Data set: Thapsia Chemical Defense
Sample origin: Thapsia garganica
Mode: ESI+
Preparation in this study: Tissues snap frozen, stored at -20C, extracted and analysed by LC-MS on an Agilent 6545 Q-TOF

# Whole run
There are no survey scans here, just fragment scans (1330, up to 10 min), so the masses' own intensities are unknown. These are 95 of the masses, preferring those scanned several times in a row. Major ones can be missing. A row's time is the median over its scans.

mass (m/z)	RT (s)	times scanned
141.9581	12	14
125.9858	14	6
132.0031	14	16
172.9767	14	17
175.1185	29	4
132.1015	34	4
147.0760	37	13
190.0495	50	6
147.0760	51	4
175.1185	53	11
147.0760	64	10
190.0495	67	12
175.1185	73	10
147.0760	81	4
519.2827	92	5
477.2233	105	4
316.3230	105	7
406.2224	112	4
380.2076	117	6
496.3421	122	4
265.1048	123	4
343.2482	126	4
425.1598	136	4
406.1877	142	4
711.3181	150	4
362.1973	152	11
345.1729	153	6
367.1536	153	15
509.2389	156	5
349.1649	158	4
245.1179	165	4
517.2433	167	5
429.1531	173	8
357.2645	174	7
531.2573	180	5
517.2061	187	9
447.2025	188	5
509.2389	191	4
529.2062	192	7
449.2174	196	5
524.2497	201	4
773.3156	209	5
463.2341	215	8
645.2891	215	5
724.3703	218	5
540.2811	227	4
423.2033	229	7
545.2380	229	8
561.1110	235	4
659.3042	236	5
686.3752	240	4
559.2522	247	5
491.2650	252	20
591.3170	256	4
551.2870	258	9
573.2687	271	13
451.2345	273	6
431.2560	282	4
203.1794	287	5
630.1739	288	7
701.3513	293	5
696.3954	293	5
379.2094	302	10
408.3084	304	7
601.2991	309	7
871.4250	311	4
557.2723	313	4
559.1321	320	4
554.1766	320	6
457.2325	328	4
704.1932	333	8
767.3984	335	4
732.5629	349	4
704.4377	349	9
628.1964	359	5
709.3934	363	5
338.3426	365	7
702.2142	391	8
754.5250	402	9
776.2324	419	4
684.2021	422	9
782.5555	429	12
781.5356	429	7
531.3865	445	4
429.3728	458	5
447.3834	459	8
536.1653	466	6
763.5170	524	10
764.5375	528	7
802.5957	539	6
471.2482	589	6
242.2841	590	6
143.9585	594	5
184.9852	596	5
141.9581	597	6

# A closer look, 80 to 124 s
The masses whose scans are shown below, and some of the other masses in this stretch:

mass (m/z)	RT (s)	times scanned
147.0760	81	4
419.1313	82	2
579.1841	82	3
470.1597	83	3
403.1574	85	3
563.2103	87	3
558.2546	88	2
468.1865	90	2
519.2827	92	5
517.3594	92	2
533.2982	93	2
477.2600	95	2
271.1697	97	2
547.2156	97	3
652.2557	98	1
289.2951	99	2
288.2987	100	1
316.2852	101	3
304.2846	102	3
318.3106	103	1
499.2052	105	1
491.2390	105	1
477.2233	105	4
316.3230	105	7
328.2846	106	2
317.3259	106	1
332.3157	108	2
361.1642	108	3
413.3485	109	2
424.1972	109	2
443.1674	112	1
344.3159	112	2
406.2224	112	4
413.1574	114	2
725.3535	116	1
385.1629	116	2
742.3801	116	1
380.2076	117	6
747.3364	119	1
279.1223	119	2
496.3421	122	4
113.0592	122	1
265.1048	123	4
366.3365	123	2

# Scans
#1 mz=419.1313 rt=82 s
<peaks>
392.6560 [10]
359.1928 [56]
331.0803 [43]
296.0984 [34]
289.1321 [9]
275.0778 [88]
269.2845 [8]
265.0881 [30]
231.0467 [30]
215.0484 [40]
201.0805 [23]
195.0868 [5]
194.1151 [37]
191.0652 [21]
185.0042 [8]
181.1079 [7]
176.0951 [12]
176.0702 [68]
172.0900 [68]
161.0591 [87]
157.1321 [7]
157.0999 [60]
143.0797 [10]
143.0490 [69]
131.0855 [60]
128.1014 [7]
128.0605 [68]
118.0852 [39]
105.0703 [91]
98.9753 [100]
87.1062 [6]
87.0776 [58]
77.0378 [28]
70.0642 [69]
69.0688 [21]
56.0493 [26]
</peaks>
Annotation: Tentatively CC1(C)CC(NS(=O)(=O)c2ccc(S(=O)(=O)N3CCOCC3)cc2)CCO1 (C17H26N2O6S2, [M+H]+). This scan alone may not settle the call. (p = 0.63).
Peak assignments: 56.0493 = C3H6N+ | 69.0688 = C5H9+ | 70.0642 = C4H8N+ | 77.0378 = C6H5+ | 98.9753 = H3O4S+ | 105.0703 = C8H9+ | 118.0852 = C5H12NO2+ | 131.0855 = C10H11+ | 143.0490 = C10H7O+ | 157.0999 = C12H13+ | 161.0591 = C10H9O2+ | 176.0702 = C10H10NO2+ | 176.0951 = C10H12N2O+• | 191.0652 = C6H11N2O5+ | 231.0467 = C5H15N2O4S2+ | 265.0881 = C14H17O3S+ | 275.0778 = C12H19O3S2+ | 296.0984 = C11H22NO4S2+
Ranked candidates for C17H26N2O6S2 [M+H]+: CC1(C)CC(NS(=O)(=O)c2ccc(S(=O)(=O)N3CCOCC3)cc2)CCO1, p=63% | other, p=37%

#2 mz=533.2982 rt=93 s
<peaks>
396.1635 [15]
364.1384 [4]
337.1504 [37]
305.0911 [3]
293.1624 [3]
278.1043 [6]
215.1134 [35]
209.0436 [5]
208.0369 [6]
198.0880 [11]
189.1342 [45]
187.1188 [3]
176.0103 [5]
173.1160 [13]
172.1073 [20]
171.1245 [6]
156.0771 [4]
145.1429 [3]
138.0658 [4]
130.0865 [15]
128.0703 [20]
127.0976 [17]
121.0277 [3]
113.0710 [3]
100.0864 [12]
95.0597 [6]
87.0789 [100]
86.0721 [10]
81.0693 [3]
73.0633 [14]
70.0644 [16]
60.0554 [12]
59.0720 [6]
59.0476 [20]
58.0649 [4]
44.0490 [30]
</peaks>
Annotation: Small ions: 130.0865 C6H12NO2+, 100.0864 C4H10N3+, 95.0597 C5H7N2+, 70.0644 C4H8N+, 44.0490 C2H6N+. Commonly read as 70.0644 (proline immonium), though other structures fit. Formula: undetermined. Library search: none.

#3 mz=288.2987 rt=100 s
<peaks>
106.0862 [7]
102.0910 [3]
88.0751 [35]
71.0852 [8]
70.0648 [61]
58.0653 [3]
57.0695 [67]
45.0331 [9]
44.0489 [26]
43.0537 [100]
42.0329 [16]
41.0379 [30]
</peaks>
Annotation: Small ions: 88.0751 C4H10NO+, 71.0852 C5H11+, 70.0648 C4H8N+, 57.0695 C4H9+, 45.0331 C2H5O+, 44.0489 C2H6N+, 43.0537 C3H7+, 42.0329 C2H4N+, 41.0379 C3H5+. Commonly read as 70.0648 (proline immonium), though other structures fit. Formula: undetermined. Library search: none.

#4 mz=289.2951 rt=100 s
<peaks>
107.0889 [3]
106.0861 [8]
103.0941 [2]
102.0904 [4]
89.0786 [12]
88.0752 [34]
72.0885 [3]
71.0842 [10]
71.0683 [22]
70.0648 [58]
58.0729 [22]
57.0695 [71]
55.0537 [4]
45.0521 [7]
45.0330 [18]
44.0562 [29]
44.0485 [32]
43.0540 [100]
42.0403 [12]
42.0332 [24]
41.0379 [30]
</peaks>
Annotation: Small ions: 88.0752 C4H10NO+, 70.0648 C4H8N+, 57.0695 C4H9+, 45.0330 C2H5O+, 44.0485 C2H6N+, 43.0540 C3H7+, 42.0332 C2H4N+, 41.0379 C3H5+. Commonly read as 70.0648 (proline immonium), though other structures fit. Formula: undetermined. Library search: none.

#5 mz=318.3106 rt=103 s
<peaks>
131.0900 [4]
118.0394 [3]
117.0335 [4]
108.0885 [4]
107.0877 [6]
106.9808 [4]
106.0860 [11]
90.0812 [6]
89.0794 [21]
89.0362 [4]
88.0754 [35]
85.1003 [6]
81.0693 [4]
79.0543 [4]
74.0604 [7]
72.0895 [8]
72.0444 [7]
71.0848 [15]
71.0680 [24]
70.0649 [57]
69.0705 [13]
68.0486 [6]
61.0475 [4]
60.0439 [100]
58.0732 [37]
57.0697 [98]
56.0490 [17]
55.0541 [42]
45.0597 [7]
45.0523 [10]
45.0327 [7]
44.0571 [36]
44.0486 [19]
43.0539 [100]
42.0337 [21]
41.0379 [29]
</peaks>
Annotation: Small ions: 106.0860 C4H12NO2+, 88.0754 C4H10NO+, 85.1003 C6H13+, 74.0604 C3H8NO+, 72.0444 C3H6NO+, 71.0848 C5H11+, 70.0649 C4H8N+, 69.0705 C5H9+, 68.0486 C4H6N+, 60.0439 C2H6NO+, 57.0697 C4H9+, 56.0490 C3H6N+, 55.0541 C4H7+, 45.0327 C2H5O+, 44.0486 C2H6N+, 43.0539 C3H7+, 42.0337 C2H4N+, 41.0379 C3H5+. Commonly read as 70.0649 (proline immonium), though other structures fit. Ranked ion formulas (unconfirmed): C17H40N3O2+ 0.11. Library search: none.

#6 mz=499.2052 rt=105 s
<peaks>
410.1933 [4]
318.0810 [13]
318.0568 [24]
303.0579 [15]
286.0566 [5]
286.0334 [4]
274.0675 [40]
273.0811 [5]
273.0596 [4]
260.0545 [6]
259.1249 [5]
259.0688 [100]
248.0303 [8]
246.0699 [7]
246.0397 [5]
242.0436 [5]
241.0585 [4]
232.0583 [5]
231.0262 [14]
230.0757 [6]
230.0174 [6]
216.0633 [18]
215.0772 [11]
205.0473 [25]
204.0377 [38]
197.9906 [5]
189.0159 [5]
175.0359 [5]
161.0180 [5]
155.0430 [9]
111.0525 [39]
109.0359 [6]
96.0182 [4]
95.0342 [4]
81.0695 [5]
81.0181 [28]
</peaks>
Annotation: C24H32N2NaO8+; most likely C24H32N2O8 as [M+Na]+. No structure assigned. This ion alone may not settle the call. (p = 0.81).
Peak assignments: 81.0695 = C6H9+ | 95.0342 = C2H7O4+ | 111.0525 = C3H8N2NaO+ | 155.0430 = C4H8N2NaO3+ | 161.0180 = C4H5N2O5+ | 175.0359 = C8H8NaO3+ | 189.0159 = C8H6NaO4+ | 205.0473 = C9H10NaO4+ | 216.0633 = C10H11NNaO3+ | 231.0262 = C10H8NaO5+ | 232.0583 = C10H11NNaO4+ | 242.0436 = C13H8NO4+ | 246.0397 = C12H8NO5+ | 248.0303 = C13H7NNaO3+ | 259.0688 = C11H12N2NaO4+ | 259.1249 = C9H20N2NaO5+ | 260.0545 = C13H10NO5+ | 273.0596 = C11H13O8+ | 274.0675 = C12H13NNaO5+ | 286.0566 = C11H12NO8+ | 303.0579 = C12H12N2NaO6+ | 318.0568 = C13H13NNaO7+ | 318.0810 = C13H15N2NaO6+•

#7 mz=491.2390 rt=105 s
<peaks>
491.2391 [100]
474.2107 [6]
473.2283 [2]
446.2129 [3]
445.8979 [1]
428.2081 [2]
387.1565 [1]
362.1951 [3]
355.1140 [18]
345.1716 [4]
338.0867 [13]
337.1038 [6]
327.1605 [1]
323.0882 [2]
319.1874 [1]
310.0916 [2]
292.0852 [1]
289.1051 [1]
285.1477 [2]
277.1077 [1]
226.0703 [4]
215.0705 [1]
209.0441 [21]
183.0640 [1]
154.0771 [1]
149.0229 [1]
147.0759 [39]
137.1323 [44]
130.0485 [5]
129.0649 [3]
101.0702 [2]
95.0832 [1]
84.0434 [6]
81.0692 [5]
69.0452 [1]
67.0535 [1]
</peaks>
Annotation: Tentative composition C25H35N2O8+. (p = 0.89). Likely class: Carboxylic acids and derivatives.
Peak assignments: 81.0692 = C6H9+ | 84.0434 = C4H6NO+ | 101.0702 = C4H9N2O+ | 129.0649 = C5H9N2O2+ | 137.1323 = C10H17+ | 147.0759 = C5H11N2O3+ | 209.0441 = C10H9O5+ | 226.0703 = C10H12NO5+ | 285.1477 = C18H21O3+ | 310.0916 = C14H16NO7+ | 323.0882 = C14H15N2O7+ | 337.1038 = C15H17N2O7+ | 338.0867 = C15H16NO8+ | 355.1140 = C15H19N2O8+ | 362.1951 = C20H28NO5+ | 428.2081 = C24H30NO6+ (loss of CH5NO2) | 473.2283 = C25H33N2O7+ (loss of H2O) | 474.2107 = C25H32NO8+ (loss of NH3) | 491.2391 = C25H35N2O8+ (precursor)

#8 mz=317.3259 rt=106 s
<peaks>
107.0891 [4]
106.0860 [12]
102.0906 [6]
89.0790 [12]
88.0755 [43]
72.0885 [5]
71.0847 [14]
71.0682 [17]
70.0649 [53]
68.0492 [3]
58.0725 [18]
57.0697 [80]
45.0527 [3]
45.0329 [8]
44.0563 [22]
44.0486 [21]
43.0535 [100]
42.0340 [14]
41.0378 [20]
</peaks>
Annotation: C19H42NO2+; most likely C19H41NO2 as [M+H]+. No structure assigned. What was isolated is the M+1 isotope of that ion. (p = 0.72)

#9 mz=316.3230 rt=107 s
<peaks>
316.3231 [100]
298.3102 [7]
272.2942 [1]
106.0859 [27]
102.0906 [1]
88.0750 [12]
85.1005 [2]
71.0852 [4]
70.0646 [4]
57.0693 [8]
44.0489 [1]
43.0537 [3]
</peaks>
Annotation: Small ions: 106.0859 C4H12NO2+, 88.0750 C4H10NO+, 85.1005 C6H13+, 71.0852 C5H11+, 70.0646 C4H8N+, 57.0693 C4H9+, 43.0537 C3H7+. Formula: undetermined. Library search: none.

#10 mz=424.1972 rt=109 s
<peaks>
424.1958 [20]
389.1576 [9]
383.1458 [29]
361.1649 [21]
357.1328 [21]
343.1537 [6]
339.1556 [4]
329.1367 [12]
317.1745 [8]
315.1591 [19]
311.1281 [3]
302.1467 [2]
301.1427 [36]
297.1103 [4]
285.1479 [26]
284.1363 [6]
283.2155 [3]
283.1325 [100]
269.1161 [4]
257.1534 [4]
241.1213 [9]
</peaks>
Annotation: Reads as metal adduct ion. (p = 0.78)

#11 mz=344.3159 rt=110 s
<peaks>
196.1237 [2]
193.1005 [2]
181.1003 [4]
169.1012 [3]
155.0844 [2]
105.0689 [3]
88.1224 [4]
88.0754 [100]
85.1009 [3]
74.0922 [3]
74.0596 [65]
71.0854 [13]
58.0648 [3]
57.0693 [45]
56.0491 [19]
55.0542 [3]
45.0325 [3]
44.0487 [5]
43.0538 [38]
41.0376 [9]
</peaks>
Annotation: C20H42NO3+; most likely C20H41NO3 as [M+H]+. No structure assigned. (p = 0.83).
Peak assignments: 41.0376 = C3H5+ | 43.0538 = C3H7+ | 44.0487 = C2H6N+ | 56.0491 = C3H6N+ | 57.0693 = C4H9+ | 71.0854 = C5H11+ | 74.0596 = C3H8NO+ | 88.0754 = C4H10NO+

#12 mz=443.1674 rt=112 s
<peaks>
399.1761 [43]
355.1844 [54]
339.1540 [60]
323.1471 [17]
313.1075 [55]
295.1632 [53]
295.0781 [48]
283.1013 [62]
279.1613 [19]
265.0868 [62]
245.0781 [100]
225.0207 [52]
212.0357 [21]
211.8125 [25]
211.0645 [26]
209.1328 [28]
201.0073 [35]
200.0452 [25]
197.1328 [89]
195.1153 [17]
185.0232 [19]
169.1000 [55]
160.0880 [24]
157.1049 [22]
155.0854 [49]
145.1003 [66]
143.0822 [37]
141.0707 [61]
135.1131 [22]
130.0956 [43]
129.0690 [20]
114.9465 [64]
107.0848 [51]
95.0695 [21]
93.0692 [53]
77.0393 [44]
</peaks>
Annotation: Tentative composition C22H28NaO8+. This scan alone may not settle the call. (p = 0.75).
Peak assignments: 77.0393 = C6H5+ | 93.0692 = C7H9+ | 107.0848 = C8H11+ | 129.0690 = C10H9+ | 145.1003 = C11H13+ | 155.0854 = C12H11+ | 160.0880 = C11H12O+• | 169.1000 = C13H13+ | 195.1153 = C15H15+ | 197.1328 = C15H17+ | 200.0452 = C12H8O3+• | 209.1328 = C16H17+ | 245.0781 = C12H14NaO4+ | 295.0781 = C12H16NaO7+ | 313.1075 = C18H17O5+ | 339.1540 = C19H24NaO4+ | 399.1761 = C21H28NaO6+ (loss of CO2)

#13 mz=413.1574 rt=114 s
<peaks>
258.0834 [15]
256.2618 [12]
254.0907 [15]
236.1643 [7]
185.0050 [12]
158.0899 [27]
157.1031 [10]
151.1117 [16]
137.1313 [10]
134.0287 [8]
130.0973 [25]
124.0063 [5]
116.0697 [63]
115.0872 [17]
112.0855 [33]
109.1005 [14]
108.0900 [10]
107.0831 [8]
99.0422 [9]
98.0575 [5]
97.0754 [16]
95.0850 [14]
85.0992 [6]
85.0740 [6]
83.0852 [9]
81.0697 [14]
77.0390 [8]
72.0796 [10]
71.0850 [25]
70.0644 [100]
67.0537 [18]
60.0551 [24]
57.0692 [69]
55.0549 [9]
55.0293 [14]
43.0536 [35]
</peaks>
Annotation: Small ions: 151.1117 C10H15O+, 137.1313 C10H17+, 116.0697 C5H10NO2+, 115.0872 C5H11N2O+, 109.1005 C8H13+, 97.0754 C5H9N2+, 95.0850 C7H11+, 83.0852 C6H11+, 81.0697 C6H9+, 77.0390 C6H5+, 71.0850 C5H11+, 70.0644 C4H8N+, 67.0537 C5H7+, 57.0692 C4H9+, 55.0549 C4H7+, 55.0293 C2H3N2+, 43.0536 C3H7+. Commonly read as 70.0644 (proline immonium), though other structures fit. Formula: undetermined. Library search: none.

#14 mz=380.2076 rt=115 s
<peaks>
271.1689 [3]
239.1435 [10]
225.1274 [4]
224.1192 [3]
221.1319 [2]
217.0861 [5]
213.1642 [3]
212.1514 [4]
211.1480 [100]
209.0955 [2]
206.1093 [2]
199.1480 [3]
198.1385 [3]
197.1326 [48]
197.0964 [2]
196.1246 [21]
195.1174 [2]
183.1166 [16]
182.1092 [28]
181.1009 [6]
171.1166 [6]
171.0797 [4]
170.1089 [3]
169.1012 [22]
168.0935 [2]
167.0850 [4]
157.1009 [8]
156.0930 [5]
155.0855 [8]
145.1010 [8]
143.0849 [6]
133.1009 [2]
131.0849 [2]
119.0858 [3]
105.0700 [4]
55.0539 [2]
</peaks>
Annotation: Tentative composition C20H30NO6+. (p = 0.56).
Peak assignments: 105.0700 = C8H9+ | 143.0849 = C11H11+ | 145.1010 = C11H13+ | 155.0855 = C12H11+ | 157.1009 = C12H13+ | 167.0850 = C13H11+ | 169.1012 = C13H13+ | 171.1166 = C13H15+ | 181.1009 = C14H13+ | 182.1092 = C14H14+• | 183.1166 = C14H15+ | 196.1246 = C15H16+• | 197.1326 = C15H17+ | 211.1480 = C16H19+ | 217.0861 = C13H13O3+ | 239.1435 = C17H19O+

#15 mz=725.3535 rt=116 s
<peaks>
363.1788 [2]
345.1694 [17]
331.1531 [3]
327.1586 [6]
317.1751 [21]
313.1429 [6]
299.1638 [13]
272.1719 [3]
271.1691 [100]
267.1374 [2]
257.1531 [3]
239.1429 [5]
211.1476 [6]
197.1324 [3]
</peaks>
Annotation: Tentative composition C40H53O12+. (p = 0.65).
Peak assignments: 211.1476 = C16H19+ | 239.1429 = C17H19O+ | 271.1691 = C18H23O2+ | 299.1638 = C19H23O3+ | 313.1429 = C19H21O4+ | 317.1751 = C19H25O4+ | 327.1586 = C20H23O4+ | 345.1694 = C20H25O5+

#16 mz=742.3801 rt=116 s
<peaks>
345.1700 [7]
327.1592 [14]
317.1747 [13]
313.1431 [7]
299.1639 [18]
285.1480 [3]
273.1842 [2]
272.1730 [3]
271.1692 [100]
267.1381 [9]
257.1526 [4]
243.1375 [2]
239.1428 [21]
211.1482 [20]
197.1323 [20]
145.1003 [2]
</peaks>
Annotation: Tentative composition C40H56NO12+. This ion alone may not settle the call. (p = 0.67).
Peak assignments: 197.1323 = C15H17+ | 211.1482 = C16H19+ | 239.1428 = C17H19O+ | 257.1526 = C17H21O2+ | 267.1381 = C18H19O2+ | 271.1692 = C18H23O2+ | 299.1639 = C19H23O3+ | 313.1431 = C19H21O4+ | 317.1747 = C19H25O4+ | 327.1592 = C20H23O4+ | 345.1700 = C20H25O5+

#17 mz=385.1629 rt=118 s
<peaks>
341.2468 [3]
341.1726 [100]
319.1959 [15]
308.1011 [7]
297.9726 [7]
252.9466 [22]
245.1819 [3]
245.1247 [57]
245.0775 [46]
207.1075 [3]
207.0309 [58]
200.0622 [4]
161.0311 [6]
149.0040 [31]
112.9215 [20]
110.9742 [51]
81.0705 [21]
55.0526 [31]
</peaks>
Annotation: Tentative composition C20H26NaO6+. Much of the strong signal is not assigned to this ion.

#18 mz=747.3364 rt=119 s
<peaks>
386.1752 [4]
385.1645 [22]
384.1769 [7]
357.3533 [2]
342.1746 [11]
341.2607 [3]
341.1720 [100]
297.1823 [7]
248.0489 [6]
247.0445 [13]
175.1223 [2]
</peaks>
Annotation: Tentative composition C40H52NaO12+. This ion alone may not settle the call. (p = 0.80).
Peak assignments: 247.0445 = C9H11O8+ | 385.1645 = C22H25O6+

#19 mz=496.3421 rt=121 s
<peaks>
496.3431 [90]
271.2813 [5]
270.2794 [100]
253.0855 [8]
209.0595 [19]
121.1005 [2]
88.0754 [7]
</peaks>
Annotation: Tentative composition C31H46NO4+. This scan alone may not settle the call. (p = 0.82).
Peak assignments: 88.0754 = C4H10NO+ | 209.0595 = C14H9O2+ | 253.0855 = C16H13O3+ | 270.2794 = C17H36NO+ | 496.3431 = C31H46NO4+ (precursor)

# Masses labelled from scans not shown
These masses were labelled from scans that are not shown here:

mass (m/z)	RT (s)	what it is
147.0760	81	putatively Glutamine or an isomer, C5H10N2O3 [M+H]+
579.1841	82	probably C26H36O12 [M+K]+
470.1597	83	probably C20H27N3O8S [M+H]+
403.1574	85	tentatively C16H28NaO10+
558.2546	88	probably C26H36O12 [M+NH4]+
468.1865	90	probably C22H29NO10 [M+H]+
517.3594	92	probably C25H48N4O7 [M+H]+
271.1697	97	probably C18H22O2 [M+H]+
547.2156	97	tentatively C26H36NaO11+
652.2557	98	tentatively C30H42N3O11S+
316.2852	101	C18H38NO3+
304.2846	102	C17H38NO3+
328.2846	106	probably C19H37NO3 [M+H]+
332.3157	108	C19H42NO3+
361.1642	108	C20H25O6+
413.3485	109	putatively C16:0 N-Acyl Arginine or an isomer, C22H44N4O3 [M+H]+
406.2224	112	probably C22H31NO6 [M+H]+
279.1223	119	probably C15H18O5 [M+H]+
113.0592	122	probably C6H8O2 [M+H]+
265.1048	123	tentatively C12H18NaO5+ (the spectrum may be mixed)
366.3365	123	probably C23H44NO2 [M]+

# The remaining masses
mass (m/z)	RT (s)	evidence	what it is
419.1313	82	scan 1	tentatively CC1(C)CC(NS(=O)(=O)c2ccc(S(=O)(=O)N3CCOCC3)cc2)CCO1, C17H26N2O6S2 [M+H]+
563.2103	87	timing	probably [M+Na]+ of the molecule that gives 558.2546 (C26H36O12)
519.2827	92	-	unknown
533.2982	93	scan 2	unknown
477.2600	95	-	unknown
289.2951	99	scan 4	unknown
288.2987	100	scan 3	unknown
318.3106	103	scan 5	unknown
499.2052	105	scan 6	probably C24H32N2O8 [M+Na]+
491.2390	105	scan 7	tentatively C25H35N2O8+
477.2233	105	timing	probably [M+H]+ of the molecule that gives 499.2052 (C24H32N2O8)
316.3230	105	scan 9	unknown
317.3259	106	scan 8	perhaps an isotope peak of C19H42NO2+
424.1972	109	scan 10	probably a metal adduct ion
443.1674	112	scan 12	tentatively C22H28NaO8+
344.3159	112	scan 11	probably C20H41NO3 [M+H]+
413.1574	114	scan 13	unknown
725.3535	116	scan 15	tentatively C40H53O12+
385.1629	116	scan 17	tentatively C20H26NaO6+ (the spectrum may be mixed)
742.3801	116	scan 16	tentatively C40H56NO12+
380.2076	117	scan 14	tentatively C20H30NO6+
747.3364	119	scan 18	tentatively C40H52NaO12+
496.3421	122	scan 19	tentatively C31H46NO4+

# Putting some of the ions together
- At 88 s, 2 masses probably come from one molecule, C26H36O12: 558.2546 [M+NH4]+ and 563.2103 [M+Na]+.
- At 105 s, 2 masses probably come from one molecule, C24H32N2O8: 499.2052 [M+Na]+ and 477.2233 [M+H]+.